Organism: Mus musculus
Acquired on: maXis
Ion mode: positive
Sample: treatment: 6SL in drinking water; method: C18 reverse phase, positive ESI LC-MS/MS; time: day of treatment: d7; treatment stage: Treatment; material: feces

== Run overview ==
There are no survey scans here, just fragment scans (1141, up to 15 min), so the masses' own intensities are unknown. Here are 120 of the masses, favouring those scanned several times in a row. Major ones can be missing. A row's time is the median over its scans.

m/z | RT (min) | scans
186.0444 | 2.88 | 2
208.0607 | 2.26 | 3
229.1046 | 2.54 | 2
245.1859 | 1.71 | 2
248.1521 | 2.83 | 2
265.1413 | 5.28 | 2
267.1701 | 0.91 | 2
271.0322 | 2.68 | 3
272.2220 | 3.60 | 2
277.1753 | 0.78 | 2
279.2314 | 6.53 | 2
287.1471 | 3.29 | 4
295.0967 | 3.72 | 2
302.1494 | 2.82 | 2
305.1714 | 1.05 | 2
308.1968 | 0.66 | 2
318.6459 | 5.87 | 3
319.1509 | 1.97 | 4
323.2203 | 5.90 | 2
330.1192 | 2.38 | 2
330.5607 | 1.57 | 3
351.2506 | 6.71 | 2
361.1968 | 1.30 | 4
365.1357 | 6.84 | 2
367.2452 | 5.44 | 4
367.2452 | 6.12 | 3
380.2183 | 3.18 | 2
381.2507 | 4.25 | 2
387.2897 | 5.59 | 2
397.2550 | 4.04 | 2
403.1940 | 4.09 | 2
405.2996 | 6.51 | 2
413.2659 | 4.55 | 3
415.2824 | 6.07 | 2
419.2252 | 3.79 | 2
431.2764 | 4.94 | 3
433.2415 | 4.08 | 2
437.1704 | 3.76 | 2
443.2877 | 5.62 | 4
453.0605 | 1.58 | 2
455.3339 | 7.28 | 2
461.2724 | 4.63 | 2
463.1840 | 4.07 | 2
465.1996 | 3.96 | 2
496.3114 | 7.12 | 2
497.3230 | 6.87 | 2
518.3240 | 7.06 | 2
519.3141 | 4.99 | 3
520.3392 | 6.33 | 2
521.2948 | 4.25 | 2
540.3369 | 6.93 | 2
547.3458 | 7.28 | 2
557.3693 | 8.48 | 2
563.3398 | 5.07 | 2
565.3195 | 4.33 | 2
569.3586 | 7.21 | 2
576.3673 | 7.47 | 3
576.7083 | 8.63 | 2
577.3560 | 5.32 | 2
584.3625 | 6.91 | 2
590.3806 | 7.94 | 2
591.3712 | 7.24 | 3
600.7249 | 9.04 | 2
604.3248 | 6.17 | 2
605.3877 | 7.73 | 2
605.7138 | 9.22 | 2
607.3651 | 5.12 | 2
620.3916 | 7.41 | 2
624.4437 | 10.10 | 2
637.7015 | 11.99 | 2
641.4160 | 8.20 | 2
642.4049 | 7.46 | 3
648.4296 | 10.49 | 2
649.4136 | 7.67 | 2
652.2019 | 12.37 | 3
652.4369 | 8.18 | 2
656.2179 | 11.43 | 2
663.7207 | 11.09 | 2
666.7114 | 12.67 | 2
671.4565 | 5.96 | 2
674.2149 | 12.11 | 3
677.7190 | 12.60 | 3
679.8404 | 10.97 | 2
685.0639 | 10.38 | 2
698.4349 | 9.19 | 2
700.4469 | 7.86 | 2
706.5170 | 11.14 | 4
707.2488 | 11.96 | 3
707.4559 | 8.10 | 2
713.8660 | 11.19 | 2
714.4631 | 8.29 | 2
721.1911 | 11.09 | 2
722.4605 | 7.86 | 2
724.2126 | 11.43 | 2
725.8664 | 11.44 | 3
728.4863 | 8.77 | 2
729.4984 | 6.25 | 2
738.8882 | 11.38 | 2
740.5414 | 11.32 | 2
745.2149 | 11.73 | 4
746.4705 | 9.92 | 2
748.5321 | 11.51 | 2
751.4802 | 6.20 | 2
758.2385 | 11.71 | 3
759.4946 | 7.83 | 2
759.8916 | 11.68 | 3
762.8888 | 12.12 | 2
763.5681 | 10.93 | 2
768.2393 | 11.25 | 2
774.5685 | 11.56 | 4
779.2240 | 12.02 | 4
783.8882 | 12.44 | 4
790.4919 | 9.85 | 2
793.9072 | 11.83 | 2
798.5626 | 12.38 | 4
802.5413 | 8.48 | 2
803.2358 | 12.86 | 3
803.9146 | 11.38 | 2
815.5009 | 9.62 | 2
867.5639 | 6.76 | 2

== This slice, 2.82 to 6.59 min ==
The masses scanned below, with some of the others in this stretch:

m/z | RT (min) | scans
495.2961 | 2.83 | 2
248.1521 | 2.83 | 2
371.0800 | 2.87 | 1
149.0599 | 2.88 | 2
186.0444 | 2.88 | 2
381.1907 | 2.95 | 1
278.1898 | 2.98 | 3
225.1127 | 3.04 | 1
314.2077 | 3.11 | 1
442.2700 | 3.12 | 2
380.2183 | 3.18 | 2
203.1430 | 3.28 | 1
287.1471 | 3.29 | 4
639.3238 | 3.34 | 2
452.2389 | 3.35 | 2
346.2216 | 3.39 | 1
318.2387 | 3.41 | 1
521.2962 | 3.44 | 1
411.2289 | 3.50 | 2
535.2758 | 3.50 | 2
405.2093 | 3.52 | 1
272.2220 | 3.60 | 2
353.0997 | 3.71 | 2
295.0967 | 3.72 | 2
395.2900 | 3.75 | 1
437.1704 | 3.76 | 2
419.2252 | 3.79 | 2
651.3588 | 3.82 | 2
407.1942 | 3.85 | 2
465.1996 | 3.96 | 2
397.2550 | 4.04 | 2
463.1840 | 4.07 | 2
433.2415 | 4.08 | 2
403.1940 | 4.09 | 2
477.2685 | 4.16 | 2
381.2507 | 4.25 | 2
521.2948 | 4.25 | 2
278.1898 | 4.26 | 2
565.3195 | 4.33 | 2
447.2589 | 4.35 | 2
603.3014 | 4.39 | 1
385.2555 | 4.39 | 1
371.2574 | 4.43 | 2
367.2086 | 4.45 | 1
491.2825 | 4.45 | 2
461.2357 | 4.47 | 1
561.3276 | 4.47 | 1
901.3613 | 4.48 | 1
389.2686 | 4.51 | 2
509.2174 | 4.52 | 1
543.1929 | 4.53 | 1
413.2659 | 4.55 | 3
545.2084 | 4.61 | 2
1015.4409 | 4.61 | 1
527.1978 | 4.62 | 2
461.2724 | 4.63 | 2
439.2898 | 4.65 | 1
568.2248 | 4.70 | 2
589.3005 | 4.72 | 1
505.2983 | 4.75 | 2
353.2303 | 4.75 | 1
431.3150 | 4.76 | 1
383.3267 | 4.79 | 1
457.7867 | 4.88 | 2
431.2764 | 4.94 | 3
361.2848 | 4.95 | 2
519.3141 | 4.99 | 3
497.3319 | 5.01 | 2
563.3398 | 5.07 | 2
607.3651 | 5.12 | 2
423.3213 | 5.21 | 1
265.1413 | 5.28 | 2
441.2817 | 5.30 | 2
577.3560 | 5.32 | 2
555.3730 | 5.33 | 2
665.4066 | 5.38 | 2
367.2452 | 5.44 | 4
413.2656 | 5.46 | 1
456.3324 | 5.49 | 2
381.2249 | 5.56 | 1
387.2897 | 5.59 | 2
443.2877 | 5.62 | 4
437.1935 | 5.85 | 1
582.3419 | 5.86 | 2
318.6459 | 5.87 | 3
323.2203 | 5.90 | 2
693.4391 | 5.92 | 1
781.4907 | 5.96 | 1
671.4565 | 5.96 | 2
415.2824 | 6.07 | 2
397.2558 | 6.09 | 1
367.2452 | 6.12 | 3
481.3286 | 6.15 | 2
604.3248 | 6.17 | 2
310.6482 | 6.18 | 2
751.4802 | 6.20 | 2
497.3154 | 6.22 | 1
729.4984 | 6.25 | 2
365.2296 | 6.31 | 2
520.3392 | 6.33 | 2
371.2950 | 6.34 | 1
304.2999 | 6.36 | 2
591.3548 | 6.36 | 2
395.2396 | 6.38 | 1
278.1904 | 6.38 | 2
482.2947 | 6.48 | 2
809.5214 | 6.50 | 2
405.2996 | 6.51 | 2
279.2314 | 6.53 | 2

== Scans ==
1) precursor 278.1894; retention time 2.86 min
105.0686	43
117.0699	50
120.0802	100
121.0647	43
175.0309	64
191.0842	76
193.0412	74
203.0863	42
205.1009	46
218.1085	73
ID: Composition C20H24N+; not identified further. Much of the strong signal is not assigned to this ion.

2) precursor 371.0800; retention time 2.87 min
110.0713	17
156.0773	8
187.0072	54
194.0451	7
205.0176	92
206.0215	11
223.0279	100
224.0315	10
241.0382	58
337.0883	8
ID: Tentative composition C19H16ClN2O4+. A better scan would help confirm this. (p = 0.74).
Annotated peaks: 194.0451 = C9H8NO4+

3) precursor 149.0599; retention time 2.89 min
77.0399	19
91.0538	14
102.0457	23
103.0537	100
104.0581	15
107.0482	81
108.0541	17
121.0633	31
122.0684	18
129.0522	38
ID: Composition C9H9O2+; not identified further.

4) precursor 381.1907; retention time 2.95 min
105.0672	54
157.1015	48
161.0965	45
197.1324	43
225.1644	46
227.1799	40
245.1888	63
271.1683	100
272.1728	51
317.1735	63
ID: C20H29O7+; most likely C20H28O7 as [M+H]+. No structure assigned. (p = 0.72).
Annotated peaks: 317.1735 = C19H25O4+ (CH2O2 + H2O lost) | 271.1683 = C18H23O2+ | 245.1888 = C17H25O+ | 227.1799 = C17H23+ | 225.1644 = C17H21+ | 197.1324 = C15H17+ | 161.0965 = C11H13O+ | 157.1015 = C12H13+

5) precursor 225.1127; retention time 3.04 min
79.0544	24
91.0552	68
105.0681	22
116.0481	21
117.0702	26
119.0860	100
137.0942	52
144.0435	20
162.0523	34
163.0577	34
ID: Tentative composition C12H17O4+. A better scan would help confirm this. Much of the strong signal is not assigned to this ion.

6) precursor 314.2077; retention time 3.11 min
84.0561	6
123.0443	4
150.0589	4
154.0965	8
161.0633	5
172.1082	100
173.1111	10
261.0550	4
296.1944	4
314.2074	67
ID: C15H28N3O4+; most likely C15H27N3O4 as [M+H]+. No structure assigned. A better scan would help confirm this. (p = 0.78).
Annotated peaks: 314.2074 = C15H28N3O4+ (precursor) | 296.1944 = C15H26N3O3+ (H2O lost) | 172.1082 = C7H14N3O2+ | 154.0965 = C7H12N3O+ | 123.0443 = C7H7O2+ | 84.0561 = C3H6N3+
Candidates for C15H27N3O4 [M+H]+, with the chance of each: CC(C)=CCCC(C(=O)O)C1CN(CC(O)CCO)C(=N)N1 0.39 | not listed 0.61

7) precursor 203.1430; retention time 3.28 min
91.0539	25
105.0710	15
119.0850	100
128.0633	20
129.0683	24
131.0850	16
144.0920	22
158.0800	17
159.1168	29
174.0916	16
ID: C14H19O+; most likely C14H18O as [M+H]+. No structure assigned. (p = 0.90).
Annotated peaks: 159.1168 = C12H15+ (C2H4O lost) | 144.0920 = C11H12+• | 131.0850 = C10H11+ (C4H8O lost) | 119.0850 = C9H11+ (C5H8O lost) | 91.0539 = C7H7+
Candidates for C14H18O [M+H]+, with the chance of each: Jasminaldehyde, CCCCCC(C=O)=Cc1ccccc1 0.47 | not listed 0.53

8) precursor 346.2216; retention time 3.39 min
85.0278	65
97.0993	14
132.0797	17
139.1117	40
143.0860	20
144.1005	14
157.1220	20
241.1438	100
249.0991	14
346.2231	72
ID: [M+H]+ of CAR 10:1;O2, C17H31NO6 (rule-based lipid annotation).
Annotated peaks: 346.2231 = C17H32NO6+ (precursor) | 241.1438 = C13H21O4+ | 157.1220 = C9H17O2+ | 144.1005 = C7H14NO2+ | 143.0860 = C11H11+ | 139.1117 = C9H15O+ | 132.0797 = C9H10N+ | 85.0278 = C4H5O2+

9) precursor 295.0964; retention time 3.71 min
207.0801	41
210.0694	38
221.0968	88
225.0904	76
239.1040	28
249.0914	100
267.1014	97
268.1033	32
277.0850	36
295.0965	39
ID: Composition C18H15O4+; not identified further. (p = 1.00).
Annotated peaks: 295.0965 = C18H15O4+ (precursor) | 277.0850 = C18H13O3+ (H2O lost) | 267.1014 = C17H15O3+ (CO lost) | 249.0914 = C17H13O2+ (CH2O2 lost) | 225.0904 = C15H13O2+ (C3H2O2 lost) | 221.0968 = C16H13O+ (C2H2O3 lost) | 207.0801 = C15H11O+ (C3H4O3 lost)

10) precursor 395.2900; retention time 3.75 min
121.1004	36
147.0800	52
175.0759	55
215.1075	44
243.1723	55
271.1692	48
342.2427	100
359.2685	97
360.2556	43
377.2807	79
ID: C22H39N2O4+; most likely C22H38N2O4 as [M+H]+. No structure assigned. (p = 0.84).
Annotated peaks: 377.2807 = C22H37N2O3+ (H2O lost) | 359.2685 = C22H35N2O2+ (2 H2O lost) | 342.2427 = C22H32NO2+ (2 H2O + NH3 lost) | 215.1075 = C14H15O2+ | 175.0759 = C11H11O2+ | 147.0800 = C10H11O+ | 121.1004 = C9H13+

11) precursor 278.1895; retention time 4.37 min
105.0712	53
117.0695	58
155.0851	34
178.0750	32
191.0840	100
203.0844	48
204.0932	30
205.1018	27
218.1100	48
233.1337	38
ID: Composition C20H24N+; not identified further.

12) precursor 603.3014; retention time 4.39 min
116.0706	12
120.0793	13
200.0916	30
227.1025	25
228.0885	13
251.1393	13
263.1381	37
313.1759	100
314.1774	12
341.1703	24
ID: Tentative composition C30H43N4O9+. (p = 0.53).
Annotated peaks: 341.1703 = C16H25N2O6+ | 313.1759 = C15H25N2O5+ | 263.1381 = C14H19N2O3+ | 251.1393 = C13H19N2O3+ | 228.0885 = C13H12N2O2+• | 227.1025 = C10H15N2O4+ | 200.0916 = C9H14NO4+ | 116.0706 = C5H10NO2+

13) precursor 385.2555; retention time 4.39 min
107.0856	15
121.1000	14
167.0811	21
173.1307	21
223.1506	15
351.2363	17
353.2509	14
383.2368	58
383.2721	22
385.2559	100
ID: Low-mass fragments fit 107.0856 C8H11+.

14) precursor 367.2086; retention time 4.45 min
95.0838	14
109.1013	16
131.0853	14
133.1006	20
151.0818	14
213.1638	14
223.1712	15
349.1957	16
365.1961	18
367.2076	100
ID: Tentative composition C18H32NaO6+. A better scan would help confirm this.

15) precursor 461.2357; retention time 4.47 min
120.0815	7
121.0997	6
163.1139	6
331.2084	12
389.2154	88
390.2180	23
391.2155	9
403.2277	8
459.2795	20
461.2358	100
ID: Low-mass fragments fit 120.0815 C8H10N+.

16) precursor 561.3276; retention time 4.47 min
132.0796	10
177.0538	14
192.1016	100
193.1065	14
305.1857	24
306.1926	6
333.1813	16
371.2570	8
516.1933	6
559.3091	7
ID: Tentative composition C29H45N4O7+. (p = 0.56).
Annotated peaks: 371.2570 = C24H35O3+ | 333.1813 = C18H25N2O4+ | 305.1857 = C17H25N2O3+ | 192.1016 = C11H14NO2+ | 177.0538 = C10H9O3+ | 132.0796 = C9H10N+
Candidates for C29H44N4O7 [M+H]+, with the chance of each: CC(C)CC(NC(=O)C(NC(=O)OCc1ccccc1)C(C)OC(C)(C)C)C(=O)NC(C=O)CC1CCNC1=O 0.15 | not listed 0.85

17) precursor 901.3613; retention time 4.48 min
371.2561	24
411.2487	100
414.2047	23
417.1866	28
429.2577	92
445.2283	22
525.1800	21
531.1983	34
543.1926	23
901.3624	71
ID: Tentative composition C48H54N4NaO12+. Another ion of the same compound would help confirm this. (p = 0.72)

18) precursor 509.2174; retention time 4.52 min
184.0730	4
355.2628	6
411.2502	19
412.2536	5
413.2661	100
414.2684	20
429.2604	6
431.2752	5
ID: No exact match. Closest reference: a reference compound, CC(CCC(=O)O)C1CCC2C3C(O)CC4CC(OS(=O)(=O)O)CCC4(C)C3CC(O)C12C ([M+Na]+ 511.2336), shifted by -2.0157 (-H2). Ion C24H38NaO8S+, neutral C24H38O8S. Suggests two fewer hydrogens (one more ring or double bond). The formula is firmer than the structure.
Annotated peaks: 429.2604 = C24H38NaO5+ (SO3 lost) | 413.2661 = C24H38NaO4+ (O4S lost) | 411.2502 = C24H36NaO4+ (H2O4S lost) | 355.2628 = C22H36NaO2+

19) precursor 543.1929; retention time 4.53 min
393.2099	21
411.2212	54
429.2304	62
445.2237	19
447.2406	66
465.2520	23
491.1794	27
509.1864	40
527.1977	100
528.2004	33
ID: No annotation.

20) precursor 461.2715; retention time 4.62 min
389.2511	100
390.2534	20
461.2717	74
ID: C21H42NaO9+; most likely C21H42O9 as [M+Na]+. No structure assigned. (p = 0.78).
Candidates for C21H42O9 [M+Na]+, with the chance of each: CC(O)COC(C)COC(C)COC(C)COC(C)COC(C)COCCC(=O)O 0.24 | CC(O)COC(C)COC(C)COC(C)COC(C)COC(C)COC(C)C(=O)O (in silico) 0.11 | not listed 0.65

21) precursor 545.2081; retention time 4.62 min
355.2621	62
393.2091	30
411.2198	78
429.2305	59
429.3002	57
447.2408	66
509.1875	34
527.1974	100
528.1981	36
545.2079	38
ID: Losses from the precursor: H2O to 527.1974, 2 H2O to 509.1875. Tentative formulas, best first: C23H37N4O7S2+, score 0.11.

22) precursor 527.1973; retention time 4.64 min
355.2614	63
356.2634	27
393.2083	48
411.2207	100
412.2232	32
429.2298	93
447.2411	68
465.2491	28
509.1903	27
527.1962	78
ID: Losses from the precursor: SO3 to 447.2411.

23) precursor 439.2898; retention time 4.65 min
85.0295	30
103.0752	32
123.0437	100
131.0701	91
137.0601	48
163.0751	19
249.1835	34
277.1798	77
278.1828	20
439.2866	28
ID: Comes out with scan 20, and the two masses fit one molecule, C21H42O9, as [M+Na]+ there and [M+H]+ here. The ion is then C21H43O9+.
Annotated peaks: 439.2866 = C21H43O9+ (precursor) | 163.0751 = C10H11O2+ | 137.0601 = C8H9O2+ | 131.0701 = C6H11O3+ | 123.0437 = C7H7O2+ | 103.0752 = C5H11O2+ | 85.0295 = C4H5O2+

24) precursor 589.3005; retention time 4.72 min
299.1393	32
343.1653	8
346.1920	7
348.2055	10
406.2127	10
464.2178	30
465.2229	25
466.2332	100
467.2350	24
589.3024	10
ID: C33H41N4O6+; most likely C33H40N4O6 as [M+H]+. No structure assigned. (p = 0.84). Class: Tetrapyrroles and derivatives.
Annotated peaks: 589.3024 = C33H41N4O6+ (precursor) | 466.2332 = C26H32N3O5+ | 465.2229 = C26H31N3O5+• | 406.2127 = C24H28N3O3+ | 348.2055 = C22H26N3O+ | 346.1920 = C22H24N3O+ | 343.1653 = C19H23N2O4+ | 299.1393 = C17H19N2O3+
Candidates for C33H40N4O6 [M+H]+, with the chance of each: CC=C1C(=CC2=NC(=Cc3[nH]c(CC4NC(=O)C(CC)=C4C)c(C)c3CCC(=O)O)C(CCC(=O)O)=C2C)NC(=O)C1C (in silico) 0.13 | not listed 0.87

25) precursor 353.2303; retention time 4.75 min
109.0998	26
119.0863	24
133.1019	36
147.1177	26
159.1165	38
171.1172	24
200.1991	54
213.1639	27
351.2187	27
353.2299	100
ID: Tentative composition C20H33O5+. A better scan would help confirm this.

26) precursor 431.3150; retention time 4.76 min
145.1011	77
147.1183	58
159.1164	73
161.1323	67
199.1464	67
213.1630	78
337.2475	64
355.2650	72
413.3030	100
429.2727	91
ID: Tentatively CC(CCC(=O)OCCCO)C1CCC2C3C(O)CC4CC(O)CCC4(C)C3CC(O)C12C or a related isomer (C27H46O6, [M+H-2H2O]+). (p = 0.60). Class: Steroids and steroid derivatives.
Annotated peaks: 413.3030 = C27H41O3+ (H2O lost) | 355.2650 = C24H35O2+ (C3H8O2 lost) | 213.1630 = C16H21+ | 199.1464 = C15H19+ | 161.1323 = C12H17+ | 159.1164 = C12H15+ | 145.1011 = C11H13+
Candidates for C27H46O6 [M+H-2H2O]+, with the chance of each: CC(CCC(=O)OCCCO)C1CCC2C3C(O)CC4CC(O)CCC4(C)C3CC(O)C12C 0.31 | CC(CCC(=O)OCCCO)C1CCC2C3C(O)C(O)C4CC(O)CCC4(C)C3CCC12C 0.21 | COCCOC(=O)CCC(C)C1CCC2C3C(O)CC4CC(O)CCC4(C)C3CC(O)C12C 0.06 | not listed 0.42

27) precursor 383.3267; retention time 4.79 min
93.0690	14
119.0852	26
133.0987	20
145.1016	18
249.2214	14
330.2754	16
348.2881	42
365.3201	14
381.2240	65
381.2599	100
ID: Tentative composition C22H43N2O3+. A better scan would help confirm this. Much of the strong signal is not assigned to this ion.

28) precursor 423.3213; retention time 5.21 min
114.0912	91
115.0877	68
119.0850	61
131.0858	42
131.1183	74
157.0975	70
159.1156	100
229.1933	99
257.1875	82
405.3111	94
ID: Tentative composition C24H43N2O4+. (p = 0.56).
Annotated peaks: 405.3111 = C24H41N2O3+ (H2O lost) | 257.1875 = C13H25N2O3+ | 229.1933 = C17H25+ | 159.1156 = C12H15+ | 157.0975 = C7H13N2O2+ | 131.1183 = C6H15N2O+ | 131.0858 = C10H11+ | 119.0850 = C9H11+ | 114.0912 = C6H12NO+
Candidates for C24H42N2O4 [M+H]+, with the chance of each: CC(CCC(=O)NN)C1CCC2C3C(O)CC4CC(O)CCC4(C)C3CC(O)C12C 0.23 | CC(C)C(=O)C(CN)NC(=O)C(CC(=O)C1CCCC(C2CCCCC2)C1)C(C)O 0.12 | not listed 0.65

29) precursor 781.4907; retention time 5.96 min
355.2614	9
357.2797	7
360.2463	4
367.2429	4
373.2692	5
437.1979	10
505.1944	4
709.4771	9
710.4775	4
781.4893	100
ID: Unknown.

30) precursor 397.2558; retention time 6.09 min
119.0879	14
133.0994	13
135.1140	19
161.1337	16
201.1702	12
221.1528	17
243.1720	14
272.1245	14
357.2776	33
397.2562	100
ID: Unknown.

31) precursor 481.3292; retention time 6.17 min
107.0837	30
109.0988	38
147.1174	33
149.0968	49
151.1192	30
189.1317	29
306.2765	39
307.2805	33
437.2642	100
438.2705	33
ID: Low-mass fragments fit 149.0968 C10H13O+, 147.1174 C11H15+.

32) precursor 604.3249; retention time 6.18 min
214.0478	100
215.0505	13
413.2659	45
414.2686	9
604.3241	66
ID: Tentative composition C34H47NNaO7+. (p = 0.64).
Annotated peaks: 604.3241 = C34H47NNaO7+ (precursor) | 214.0478 = C10H9NNaO3+
Candidates for C34H47NO7 [M+Na]+, with the chance of each: CC(CCC(=O)O)C1CCC2C3C(O)CC4CC(OC(=O)CC5C(=O)Nc6ccccc65)CCC4(C)C3CC(O)C12C (in silico) 0.23 | not listed 0.77

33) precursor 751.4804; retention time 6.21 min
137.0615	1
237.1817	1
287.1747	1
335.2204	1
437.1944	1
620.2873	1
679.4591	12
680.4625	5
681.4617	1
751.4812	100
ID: Tentative composition C36H72NaO14+. Another ion of the same compound would help confirm this. (p = 0.78).
Annotated peaks: 751.4812 = C36H72NaO14+ (precursor) | 237.1817 = C13H26NaO2+

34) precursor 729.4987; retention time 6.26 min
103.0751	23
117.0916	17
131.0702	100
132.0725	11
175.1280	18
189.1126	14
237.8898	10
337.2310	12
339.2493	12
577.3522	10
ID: Tentative composition C36H73O14+. A better scan would help confirm this. (p = 0.78).
Annotated peaks: 189.1126 = C9H17O4+ | 131.0702 = C6H11O3+ | 117.0916 = C6H13O2+ | 103.0751 = C5H11O2+
Candidates for C36H72O14 [M+H]+, with the chance of each: CC(O)COC(C)COC(C)COC(C)COC(C)COC(C)COC(C)COC(C)COC(C)COC(C)COC(C)COCCC(=O)O 0.15 | not listed 0.85

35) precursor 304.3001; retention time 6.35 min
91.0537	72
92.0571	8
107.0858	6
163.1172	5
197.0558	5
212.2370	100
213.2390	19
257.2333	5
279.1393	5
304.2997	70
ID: Composition C21H38N+; not identified further. (p = 0.98). Class: Benzene and substituted derivatives. A better scan would help confirm this.
Annotated peaks: 304.2997 = C21H38N+ (precursor) | 212.2370 = C14H30N+ (C7H8 lost) | 107.0858 = C8H11+ | 91.0537 = C7H7+

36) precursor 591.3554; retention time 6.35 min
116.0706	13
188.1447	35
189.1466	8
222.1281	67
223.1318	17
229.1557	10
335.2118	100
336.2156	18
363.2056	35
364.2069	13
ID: Tentative composition C34H47N4O5+. (p = 0.63).
Annotated peaks: 363.2056 = C23H27N2O2+ | 335.2118 = C22H27N2O+ | 229.1557 = C11H21N2O3+ | 222.1281 = C16H16N+ | 116.0706 = C5H10NO2+

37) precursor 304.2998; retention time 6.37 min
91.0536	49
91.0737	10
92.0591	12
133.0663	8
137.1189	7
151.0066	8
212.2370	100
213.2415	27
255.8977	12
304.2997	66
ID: Composition C21H38N+; not identified further. (p = 1.00). Class: Benzene and substituted derivatives.
Annotated peaks: 304.2997 = C21H38N+ (precursor) | 212.2370 = C14H30N+ (C7H8 lost) | 91.0536 = C7H7+

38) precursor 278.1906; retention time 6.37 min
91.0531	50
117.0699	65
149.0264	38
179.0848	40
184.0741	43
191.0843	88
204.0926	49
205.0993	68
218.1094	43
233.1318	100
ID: Losses from the precursor: C2H7N to 233.1318. Low-mass fragments fit 117.0699 C9H9+.

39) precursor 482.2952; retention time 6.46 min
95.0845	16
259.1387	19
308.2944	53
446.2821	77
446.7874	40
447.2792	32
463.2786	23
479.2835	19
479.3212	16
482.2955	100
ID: No confident match or formula.

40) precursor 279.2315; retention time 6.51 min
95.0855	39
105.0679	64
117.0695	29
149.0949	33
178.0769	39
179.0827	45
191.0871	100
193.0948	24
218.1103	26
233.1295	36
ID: Tentative composition C18H31O2+. Much of the strong signal is not assigned to this ion.

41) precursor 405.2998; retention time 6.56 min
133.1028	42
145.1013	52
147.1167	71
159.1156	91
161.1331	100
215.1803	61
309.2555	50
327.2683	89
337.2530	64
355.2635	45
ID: C25H41O4+; most likely C25H40O4 as [M+H]+. No structure assigned. (p = 0.90). Class: Steroids and steroid derivatives.
Annotated peaks: 355.2635 = C24H35O2+ | 337.2530 = C24H33O+ | 327.2683 = C23H35O+ (C2H6O3 lost) | 309.2555 = C23H33+ | 215.1803 = C16H23+ | 161.1331 = C12H17+ | 159.1156 = C12H15+ | 147.1167 = C11H15+ | 145.1013 = C11H13+
Candidates for C25H40O4 [M+H]+, with the chance of each: COC(=O)CCC(C)C1CCC2C3C(=O)CC4CC(O)CCC4(C)C3CCC12C 0.24 | COC(=O)CCC(C)C1CCC2C3CC(=O)C4CC(O)CCC4(C)C3CCC12C 0.08 | not listed 0.68

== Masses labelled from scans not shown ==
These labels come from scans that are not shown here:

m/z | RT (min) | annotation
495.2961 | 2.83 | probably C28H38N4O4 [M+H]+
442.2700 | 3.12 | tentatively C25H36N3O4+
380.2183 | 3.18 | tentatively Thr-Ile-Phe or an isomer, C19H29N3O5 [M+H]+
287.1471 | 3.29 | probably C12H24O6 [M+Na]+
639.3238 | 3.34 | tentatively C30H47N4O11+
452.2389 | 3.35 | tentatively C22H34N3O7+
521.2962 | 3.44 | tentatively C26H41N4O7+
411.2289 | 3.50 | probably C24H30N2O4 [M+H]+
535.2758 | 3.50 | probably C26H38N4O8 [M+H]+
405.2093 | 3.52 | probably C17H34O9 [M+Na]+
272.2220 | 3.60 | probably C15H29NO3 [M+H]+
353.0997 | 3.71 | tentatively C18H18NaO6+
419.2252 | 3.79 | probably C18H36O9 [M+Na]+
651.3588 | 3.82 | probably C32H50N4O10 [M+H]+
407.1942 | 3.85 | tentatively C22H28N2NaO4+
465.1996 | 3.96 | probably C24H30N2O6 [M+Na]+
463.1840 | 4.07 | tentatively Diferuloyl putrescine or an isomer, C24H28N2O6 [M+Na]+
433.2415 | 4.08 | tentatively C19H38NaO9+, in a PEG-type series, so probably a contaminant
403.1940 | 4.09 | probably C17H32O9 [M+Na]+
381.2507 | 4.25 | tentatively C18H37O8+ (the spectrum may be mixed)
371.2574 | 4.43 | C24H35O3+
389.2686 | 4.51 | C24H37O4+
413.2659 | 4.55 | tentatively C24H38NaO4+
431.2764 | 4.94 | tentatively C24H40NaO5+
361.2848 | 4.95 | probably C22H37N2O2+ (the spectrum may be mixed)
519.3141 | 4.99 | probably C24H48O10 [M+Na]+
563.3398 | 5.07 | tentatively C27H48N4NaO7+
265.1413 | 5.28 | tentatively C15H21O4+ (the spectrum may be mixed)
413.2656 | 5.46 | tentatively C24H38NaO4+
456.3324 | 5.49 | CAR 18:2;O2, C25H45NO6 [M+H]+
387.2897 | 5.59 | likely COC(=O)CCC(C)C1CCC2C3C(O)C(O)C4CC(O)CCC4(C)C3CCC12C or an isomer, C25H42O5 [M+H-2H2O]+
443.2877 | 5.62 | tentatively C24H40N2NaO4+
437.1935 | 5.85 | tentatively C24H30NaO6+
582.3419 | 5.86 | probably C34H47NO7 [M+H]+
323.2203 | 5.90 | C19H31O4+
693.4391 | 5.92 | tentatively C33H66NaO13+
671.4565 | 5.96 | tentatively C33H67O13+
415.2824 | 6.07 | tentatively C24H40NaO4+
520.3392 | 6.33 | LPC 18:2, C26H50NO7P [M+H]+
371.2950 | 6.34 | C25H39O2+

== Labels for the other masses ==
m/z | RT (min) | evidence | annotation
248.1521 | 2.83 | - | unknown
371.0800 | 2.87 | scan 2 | tentatively C19H16ClN2O4+
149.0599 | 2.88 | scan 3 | probably C9H9O2+
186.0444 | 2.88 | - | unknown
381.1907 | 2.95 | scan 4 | probably C20H28O7 [M+H]+
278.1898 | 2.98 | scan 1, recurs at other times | probably C20H24N+ (the spectrum may be mixed) (perhaps background, or a peak's tail)
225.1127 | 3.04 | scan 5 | tentatively C12H17O4+ (the spectrum may be mixed)
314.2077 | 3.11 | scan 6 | probably C15H27N3O4 [M+H]+
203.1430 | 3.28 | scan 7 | probably C14H18O [M+H]+
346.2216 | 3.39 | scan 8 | CAR 10:1;O2, C17H31NO6 [M+H]+
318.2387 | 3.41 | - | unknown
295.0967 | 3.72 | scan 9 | C18H15O4+
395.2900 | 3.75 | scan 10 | probably C22H38N2O4 [M+H]+
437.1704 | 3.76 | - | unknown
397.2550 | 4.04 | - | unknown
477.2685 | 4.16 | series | probably an ethoxylated polymer, one of a series with steps of C2H4O
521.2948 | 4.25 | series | probably an ethoxylated polymer, one of a series with steps of C2H4O
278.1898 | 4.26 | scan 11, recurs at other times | probably C20H24N+ (perhaps background, or a peak's tail)
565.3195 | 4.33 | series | probably an ethoxylated polymer, one of a series with steps of C2H4O
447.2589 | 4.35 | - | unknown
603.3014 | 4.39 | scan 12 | tentatively C30H43N4O9+
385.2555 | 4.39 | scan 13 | unknown
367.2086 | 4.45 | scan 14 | tentatively C18H32NaO6+
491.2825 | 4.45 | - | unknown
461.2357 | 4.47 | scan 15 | unknown
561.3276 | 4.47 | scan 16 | tentatively C29H45N4O7+
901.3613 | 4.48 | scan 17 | tentatively C48H54N4NaO12+
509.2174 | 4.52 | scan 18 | probably C24H38O8S [M+Na]+
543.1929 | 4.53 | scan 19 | unknown
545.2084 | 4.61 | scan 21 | unknown
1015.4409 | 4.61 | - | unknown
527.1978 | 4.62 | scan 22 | unknown
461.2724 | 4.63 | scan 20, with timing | probably [M+Na]+ of the molecule that gives 439.2898 (C21H42O9)
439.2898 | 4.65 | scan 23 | probably C21H42O9 [M+H]+
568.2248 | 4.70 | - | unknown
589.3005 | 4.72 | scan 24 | probably C33H40N4O6 [M+H]+
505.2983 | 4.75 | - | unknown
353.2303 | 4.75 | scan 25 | tentatively C20H33O5+
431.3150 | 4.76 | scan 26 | tentatively CC(CCC(=O)OCCCO)C1CCC2C3C(O)CC4CC(O)CCC4(C)C3CC(O)C12C or an isomer, C27H46O6 [M+H-2H2O]+
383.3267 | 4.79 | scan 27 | tentatively C22H43N2O3+ (the spectrum may be mixed)
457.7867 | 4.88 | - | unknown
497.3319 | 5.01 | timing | probably [M+H]+ of the molecule that gives 519.3141 (C24H48O10)
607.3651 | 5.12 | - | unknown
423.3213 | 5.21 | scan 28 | tentatively C24H43N2O4+
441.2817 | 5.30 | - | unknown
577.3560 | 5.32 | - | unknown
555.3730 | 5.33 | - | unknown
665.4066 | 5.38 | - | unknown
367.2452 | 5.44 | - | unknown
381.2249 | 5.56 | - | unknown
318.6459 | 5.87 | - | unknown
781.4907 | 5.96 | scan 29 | unknown
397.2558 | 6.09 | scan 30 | unknown
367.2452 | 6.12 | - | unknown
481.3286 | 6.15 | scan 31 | unknown
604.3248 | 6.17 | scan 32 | tentatively C34H47NNaO7+
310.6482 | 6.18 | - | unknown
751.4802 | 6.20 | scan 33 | tentatively C36H72NaO14+
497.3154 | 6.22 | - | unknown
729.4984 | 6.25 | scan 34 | tentatively C36H73O14+
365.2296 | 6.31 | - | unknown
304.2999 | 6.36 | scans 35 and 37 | probably C21H38N+
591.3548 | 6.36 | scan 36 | tentatively C34H47N4O5+
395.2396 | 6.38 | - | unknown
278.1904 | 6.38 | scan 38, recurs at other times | unknown (perhaps background, or a peak's tail)
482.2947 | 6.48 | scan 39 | unknown
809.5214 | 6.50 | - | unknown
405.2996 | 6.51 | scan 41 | probably C25H40O4 [M+H]+
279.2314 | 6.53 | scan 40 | tentatively C18H31O2+ (the spectrum may be mixed)

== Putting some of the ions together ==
- At 4.65 min, 2 masses probably come from one molecule, C21H42O9: 439.2898 [M+H]+ and 461.2724 [M+Na]+.
- At 4.99 min, 2 masses probably come from one molecule, C24H48O10: 519.3141 [M+Na]+ and 497.3319 [M+H]+.